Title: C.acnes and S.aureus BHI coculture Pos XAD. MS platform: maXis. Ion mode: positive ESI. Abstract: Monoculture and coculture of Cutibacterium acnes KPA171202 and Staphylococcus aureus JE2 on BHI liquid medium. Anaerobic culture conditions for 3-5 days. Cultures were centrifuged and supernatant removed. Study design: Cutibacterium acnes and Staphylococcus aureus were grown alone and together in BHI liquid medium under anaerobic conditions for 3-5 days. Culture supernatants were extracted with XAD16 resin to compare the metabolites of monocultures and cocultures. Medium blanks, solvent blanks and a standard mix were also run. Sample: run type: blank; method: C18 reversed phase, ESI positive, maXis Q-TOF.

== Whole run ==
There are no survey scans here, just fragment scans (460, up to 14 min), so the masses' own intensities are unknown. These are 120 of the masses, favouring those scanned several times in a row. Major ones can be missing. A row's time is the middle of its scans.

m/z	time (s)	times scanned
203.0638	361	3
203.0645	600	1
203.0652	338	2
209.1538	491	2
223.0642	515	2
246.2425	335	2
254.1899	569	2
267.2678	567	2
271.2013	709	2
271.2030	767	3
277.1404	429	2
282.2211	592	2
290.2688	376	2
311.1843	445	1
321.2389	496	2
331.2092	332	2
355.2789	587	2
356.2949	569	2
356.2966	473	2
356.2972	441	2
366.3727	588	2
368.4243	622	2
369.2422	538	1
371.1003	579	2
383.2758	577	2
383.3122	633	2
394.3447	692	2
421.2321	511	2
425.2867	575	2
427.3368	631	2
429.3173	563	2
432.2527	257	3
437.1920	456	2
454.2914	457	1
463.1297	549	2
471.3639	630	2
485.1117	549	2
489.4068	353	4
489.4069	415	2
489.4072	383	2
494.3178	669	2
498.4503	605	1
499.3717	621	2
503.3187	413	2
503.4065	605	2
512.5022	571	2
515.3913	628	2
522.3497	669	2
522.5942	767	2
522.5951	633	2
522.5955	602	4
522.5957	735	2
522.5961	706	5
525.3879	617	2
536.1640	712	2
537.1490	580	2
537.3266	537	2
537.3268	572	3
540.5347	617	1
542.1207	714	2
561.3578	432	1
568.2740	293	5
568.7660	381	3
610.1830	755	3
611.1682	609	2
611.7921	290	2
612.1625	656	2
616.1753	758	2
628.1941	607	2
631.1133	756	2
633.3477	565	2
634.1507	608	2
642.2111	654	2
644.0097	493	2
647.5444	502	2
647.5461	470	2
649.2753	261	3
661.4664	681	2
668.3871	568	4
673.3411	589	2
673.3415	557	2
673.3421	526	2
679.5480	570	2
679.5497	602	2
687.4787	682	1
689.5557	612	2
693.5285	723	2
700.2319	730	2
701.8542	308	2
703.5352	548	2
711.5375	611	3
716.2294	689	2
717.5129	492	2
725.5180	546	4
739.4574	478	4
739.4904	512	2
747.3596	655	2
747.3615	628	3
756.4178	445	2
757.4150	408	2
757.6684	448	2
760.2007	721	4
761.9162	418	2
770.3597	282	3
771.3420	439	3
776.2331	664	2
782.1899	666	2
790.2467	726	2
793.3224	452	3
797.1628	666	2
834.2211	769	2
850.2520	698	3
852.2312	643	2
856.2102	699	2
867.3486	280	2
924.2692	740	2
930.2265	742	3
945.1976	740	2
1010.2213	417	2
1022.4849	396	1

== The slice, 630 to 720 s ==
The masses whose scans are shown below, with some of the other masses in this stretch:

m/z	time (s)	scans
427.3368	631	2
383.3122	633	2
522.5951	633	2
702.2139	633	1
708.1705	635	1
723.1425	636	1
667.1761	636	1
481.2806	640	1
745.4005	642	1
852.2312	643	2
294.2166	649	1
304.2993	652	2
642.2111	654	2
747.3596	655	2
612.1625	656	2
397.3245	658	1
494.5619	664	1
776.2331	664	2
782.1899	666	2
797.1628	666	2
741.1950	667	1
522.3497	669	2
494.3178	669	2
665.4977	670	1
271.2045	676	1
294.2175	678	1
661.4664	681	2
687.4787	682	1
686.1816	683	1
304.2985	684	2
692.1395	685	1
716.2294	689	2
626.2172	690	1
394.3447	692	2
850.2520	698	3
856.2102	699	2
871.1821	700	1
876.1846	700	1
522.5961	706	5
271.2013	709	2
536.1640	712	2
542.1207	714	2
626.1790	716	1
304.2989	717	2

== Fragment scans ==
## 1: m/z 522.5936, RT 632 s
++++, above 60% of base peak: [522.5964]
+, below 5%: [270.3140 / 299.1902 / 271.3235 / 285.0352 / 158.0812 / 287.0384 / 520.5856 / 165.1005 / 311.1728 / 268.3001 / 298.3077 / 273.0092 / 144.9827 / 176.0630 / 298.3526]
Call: Ion formula probably C36H76N+. This scan alone may not settle the call.

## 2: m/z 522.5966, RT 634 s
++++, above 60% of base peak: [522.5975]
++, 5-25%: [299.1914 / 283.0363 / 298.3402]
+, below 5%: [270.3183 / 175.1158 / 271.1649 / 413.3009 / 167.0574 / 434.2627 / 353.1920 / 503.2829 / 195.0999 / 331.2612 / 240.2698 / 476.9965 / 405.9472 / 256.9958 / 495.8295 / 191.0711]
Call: Ion formula probably C36H76N+.

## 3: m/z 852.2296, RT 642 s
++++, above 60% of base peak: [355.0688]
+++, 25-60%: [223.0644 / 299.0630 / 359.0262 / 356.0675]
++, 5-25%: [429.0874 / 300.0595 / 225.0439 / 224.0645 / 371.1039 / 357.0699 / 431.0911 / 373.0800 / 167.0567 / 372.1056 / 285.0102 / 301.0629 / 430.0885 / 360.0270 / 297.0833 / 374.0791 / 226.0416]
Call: Reads as siloxane background ion. Estimated probability 0.95.

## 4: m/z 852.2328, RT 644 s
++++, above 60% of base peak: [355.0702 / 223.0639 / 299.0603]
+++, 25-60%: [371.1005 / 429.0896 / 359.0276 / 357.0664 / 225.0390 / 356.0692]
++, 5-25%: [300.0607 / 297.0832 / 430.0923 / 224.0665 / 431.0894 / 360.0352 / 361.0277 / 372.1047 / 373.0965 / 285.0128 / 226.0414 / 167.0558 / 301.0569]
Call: Reads as siloxane background ion. Estimated probability 0.95.

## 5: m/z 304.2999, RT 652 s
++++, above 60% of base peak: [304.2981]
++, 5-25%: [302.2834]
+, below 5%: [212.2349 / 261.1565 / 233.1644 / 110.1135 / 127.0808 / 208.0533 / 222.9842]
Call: Composition C21H38N+; not identified further.

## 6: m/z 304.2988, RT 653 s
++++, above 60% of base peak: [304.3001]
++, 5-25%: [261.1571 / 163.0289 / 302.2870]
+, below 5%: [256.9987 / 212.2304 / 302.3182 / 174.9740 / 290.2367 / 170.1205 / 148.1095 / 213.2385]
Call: Composition C21H38N+; not identified further. This scan alone may not settle the call.

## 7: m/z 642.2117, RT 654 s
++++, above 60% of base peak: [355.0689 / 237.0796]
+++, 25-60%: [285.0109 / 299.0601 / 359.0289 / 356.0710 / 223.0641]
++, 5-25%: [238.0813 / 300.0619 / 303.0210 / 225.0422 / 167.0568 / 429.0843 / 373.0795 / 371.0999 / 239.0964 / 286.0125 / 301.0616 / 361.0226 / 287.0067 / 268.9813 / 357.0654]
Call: Reads as siloxane background ion. Estimated probability 0.95.

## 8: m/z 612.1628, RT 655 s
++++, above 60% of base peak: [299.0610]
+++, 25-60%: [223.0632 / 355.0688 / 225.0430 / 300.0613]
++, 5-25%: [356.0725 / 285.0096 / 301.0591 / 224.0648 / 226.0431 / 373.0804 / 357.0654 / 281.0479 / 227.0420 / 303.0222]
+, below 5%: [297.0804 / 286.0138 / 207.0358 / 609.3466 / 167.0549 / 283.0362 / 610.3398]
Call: Reads as siloxane background ion. Estimated probability 0.95.

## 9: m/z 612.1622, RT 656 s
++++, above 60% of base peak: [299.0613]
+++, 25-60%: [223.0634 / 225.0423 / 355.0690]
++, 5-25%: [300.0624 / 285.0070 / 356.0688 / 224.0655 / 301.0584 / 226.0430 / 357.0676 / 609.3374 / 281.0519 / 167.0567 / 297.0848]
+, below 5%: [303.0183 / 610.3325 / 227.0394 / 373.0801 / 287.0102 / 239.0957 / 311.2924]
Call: Reads as siloxane background ion. Estimated probability 0.95.

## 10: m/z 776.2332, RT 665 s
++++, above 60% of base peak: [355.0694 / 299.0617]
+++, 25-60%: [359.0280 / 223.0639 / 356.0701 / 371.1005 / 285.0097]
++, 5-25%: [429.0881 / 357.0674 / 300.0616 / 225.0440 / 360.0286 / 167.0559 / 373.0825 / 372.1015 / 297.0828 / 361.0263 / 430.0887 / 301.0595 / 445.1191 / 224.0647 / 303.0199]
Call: Reads as siloxane background ion. Estimated probability 0.95.

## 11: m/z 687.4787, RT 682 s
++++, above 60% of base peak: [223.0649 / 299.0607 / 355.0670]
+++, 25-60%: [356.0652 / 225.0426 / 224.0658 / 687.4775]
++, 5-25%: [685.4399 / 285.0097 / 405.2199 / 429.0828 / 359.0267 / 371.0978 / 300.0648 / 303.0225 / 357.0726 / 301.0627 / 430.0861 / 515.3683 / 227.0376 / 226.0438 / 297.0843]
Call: Reads as siloxane background ion. Estimated probability 0.95.

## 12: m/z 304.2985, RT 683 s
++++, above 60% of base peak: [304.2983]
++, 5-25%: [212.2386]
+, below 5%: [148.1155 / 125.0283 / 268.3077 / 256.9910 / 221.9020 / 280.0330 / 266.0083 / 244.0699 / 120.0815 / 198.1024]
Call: Ion formula probably C21H38N+.

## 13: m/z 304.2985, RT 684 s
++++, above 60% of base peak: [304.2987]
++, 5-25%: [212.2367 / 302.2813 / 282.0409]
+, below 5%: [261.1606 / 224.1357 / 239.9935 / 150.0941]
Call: Composition C21H38N+; not identified further.

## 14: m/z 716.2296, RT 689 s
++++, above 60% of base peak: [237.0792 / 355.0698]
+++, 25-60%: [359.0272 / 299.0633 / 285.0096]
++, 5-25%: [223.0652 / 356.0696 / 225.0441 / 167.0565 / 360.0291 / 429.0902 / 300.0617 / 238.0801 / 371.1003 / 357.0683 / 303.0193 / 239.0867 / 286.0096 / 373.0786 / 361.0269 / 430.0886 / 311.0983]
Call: Reads as siloxane background ion. Estimated probability 0.95.

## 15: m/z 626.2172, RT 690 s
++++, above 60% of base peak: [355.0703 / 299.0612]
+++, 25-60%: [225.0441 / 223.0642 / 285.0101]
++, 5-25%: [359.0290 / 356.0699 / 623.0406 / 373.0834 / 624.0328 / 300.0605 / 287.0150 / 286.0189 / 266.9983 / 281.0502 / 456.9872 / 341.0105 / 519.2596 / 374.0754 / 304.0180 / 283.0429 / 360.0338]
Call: Reads as siloxane background ion. Estimated probability 0.95.

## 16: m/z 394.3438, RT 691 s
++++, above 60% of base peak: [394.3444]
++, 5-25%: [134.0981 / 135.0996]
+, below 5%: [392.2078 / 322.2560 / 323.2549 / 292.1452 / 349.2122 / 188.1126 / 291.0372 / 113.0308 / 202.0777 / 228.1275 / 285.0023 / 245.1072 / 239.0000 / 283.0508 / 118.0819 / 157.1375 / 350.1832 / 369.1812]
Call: Ion formula probably C28H44N+.

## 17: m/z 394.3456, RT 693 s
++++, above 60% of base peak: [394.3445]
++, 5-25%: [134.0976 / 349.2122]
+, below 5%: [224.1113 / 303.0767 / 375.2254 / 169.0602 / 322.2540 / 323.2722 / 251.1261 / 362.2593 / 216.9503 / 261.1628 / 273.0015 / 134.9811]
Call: Ion formula probably C28H44N+.

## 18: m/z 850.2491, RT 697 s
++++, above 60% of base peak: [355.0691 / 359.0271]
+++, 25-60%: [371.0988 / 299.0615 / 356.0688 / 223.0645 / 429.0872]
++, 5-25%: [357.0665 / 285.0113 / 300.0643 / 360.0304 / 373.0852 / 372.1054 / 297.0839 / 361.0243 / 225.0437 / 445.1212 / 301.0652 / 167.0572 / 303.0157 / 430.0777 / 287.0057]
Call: Reads as siloxane background ion. Estimated probability 0.95.

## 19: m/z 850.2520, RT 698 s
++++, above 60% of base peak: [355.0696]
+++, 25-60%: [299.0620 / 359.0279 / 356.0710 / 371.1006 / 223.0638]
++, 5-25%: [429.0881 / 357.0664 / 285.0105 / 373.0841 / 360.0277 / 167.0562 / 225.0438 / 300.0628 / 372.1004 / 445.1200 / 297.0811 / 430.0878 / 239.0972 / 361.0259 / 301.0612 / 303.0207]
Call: Reads as siloxane background ion. Estimated probability 0.95.

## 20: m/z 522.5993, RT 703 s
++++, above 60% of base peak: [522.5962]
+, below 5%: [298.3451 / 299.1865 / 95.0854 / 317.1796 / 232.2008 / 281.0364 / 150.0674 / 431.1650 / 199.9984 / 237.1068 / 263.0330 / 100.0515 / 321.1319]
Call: Ion formula probably C36H76N+. This scan alone may not settle the call.

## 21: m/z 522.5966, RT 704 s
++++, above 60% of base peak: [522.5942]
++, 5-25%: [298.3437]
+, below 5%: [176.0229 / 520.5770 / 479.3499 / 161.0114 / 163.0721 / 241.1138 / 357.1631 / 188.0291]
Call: Composition C36H76N+; not identified further.

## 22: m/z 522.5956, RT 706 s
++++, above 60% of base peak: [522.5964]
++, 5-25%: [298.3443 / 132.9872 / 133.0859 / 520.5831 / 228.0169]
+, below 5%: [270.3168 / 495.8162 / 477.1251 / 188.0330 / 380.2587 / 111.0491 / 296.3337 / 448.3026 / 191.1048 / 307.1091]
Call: Composition C36H76N+; not identified further.

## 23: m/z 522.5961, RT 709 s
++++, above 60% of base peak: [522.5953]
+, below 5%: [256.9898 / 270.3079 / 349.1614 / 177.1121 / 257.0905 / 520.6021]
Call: Ion formula probably C36H76N+.

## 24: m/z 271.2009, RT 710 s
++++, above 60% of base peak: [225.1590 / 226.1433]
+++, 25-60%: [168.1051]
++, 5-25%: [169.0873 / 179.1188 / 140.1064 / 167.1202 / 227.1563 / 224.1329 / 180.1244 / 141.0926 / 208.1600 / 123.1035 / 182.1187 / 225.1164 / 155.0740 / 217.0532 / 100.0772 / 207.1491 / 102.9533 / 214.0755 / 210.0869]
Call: Mass differences fit C2H7N to 226.1433, C2H6O to 225.1590. No confident formula. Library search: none.

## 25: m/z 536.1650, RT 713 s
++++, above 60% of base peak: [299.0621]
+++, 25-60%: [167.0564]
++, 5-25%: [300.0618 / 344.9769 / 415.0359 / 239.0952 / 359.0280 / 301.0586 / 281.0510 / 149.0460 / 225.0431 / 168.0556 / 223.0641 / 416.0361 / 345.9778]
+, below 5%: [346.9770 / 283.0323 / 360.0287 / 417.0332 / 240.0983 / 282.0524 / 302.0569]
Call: Reads as siloxane background ion. Estimated probability 0.95.

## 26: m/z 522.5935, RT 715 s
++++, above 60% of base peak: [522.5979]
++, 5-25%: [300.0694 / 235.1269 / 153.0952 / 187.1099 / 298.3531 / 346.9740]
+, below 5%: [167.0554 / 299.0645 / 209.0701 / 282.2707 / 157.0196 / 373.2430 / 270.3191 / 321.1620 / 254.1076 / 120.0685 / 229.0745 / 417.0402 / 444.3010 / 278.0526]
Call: Ion formula probably C36H76N+. This scan alone may not settle the call.

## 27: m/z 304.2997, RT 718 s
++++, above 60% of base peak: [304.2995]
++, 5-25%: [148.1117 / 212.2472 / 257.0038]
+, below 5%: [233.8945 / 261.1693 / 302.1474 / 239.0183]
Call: Ion formula probably C21H38N+.

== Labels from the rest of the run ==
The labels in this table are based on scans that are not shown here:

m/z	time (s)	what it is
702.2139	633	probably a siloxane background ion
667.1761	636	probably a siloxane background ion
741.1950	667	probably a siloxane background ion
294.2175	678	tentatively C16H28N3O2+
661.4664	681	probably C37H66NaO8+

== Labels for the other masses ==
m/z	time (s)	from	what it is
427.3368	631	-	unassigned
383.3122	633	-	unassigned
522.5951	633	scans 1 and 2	tentatively C36H76N+
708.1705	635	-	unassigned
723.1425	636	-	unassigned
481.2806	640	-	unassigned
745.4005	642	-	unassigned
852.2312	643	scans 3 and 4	probably a siloxane background ion
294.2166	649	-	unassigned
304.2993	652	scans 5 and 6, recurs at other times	probably C21H38N+ (perhaps background, or a peak's tail)
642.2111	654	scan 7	probably a siloxane background ion
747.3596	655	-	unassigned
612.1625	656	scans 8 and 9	probably a siloxane background ion
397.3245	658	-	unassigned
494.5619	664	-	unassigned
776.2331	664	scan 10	probably a siloxane background ion
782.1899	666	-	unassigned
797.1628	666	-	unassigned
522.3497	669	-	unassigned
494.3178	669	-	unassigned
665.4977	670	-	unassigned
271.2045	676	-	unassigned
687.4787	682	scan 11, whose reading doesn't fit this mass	unassigned
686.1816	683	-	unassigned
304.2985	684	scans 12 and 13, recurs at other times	tentatively C21H38N+ (perhaps background, or a peak's tail)
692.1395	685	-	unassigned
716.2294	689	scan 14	probably a siloxane background ion
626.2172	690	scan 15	probably a siloxane background ion
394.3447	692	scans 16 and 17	tentatively C28H44N+
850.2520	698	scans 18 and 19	probably a siloxane background ion
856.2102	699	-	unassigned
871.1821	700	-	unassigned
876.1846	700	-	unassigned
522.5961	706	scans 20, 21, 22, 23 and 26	tentatively C36H76N+
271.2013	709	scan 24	unassigned
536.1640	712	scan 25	probably a siloxane background ion
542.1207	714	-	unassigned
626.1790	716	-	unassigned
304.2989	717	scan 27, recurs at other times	tentatively C21H38N+ (perhaps background, or a peak's tail)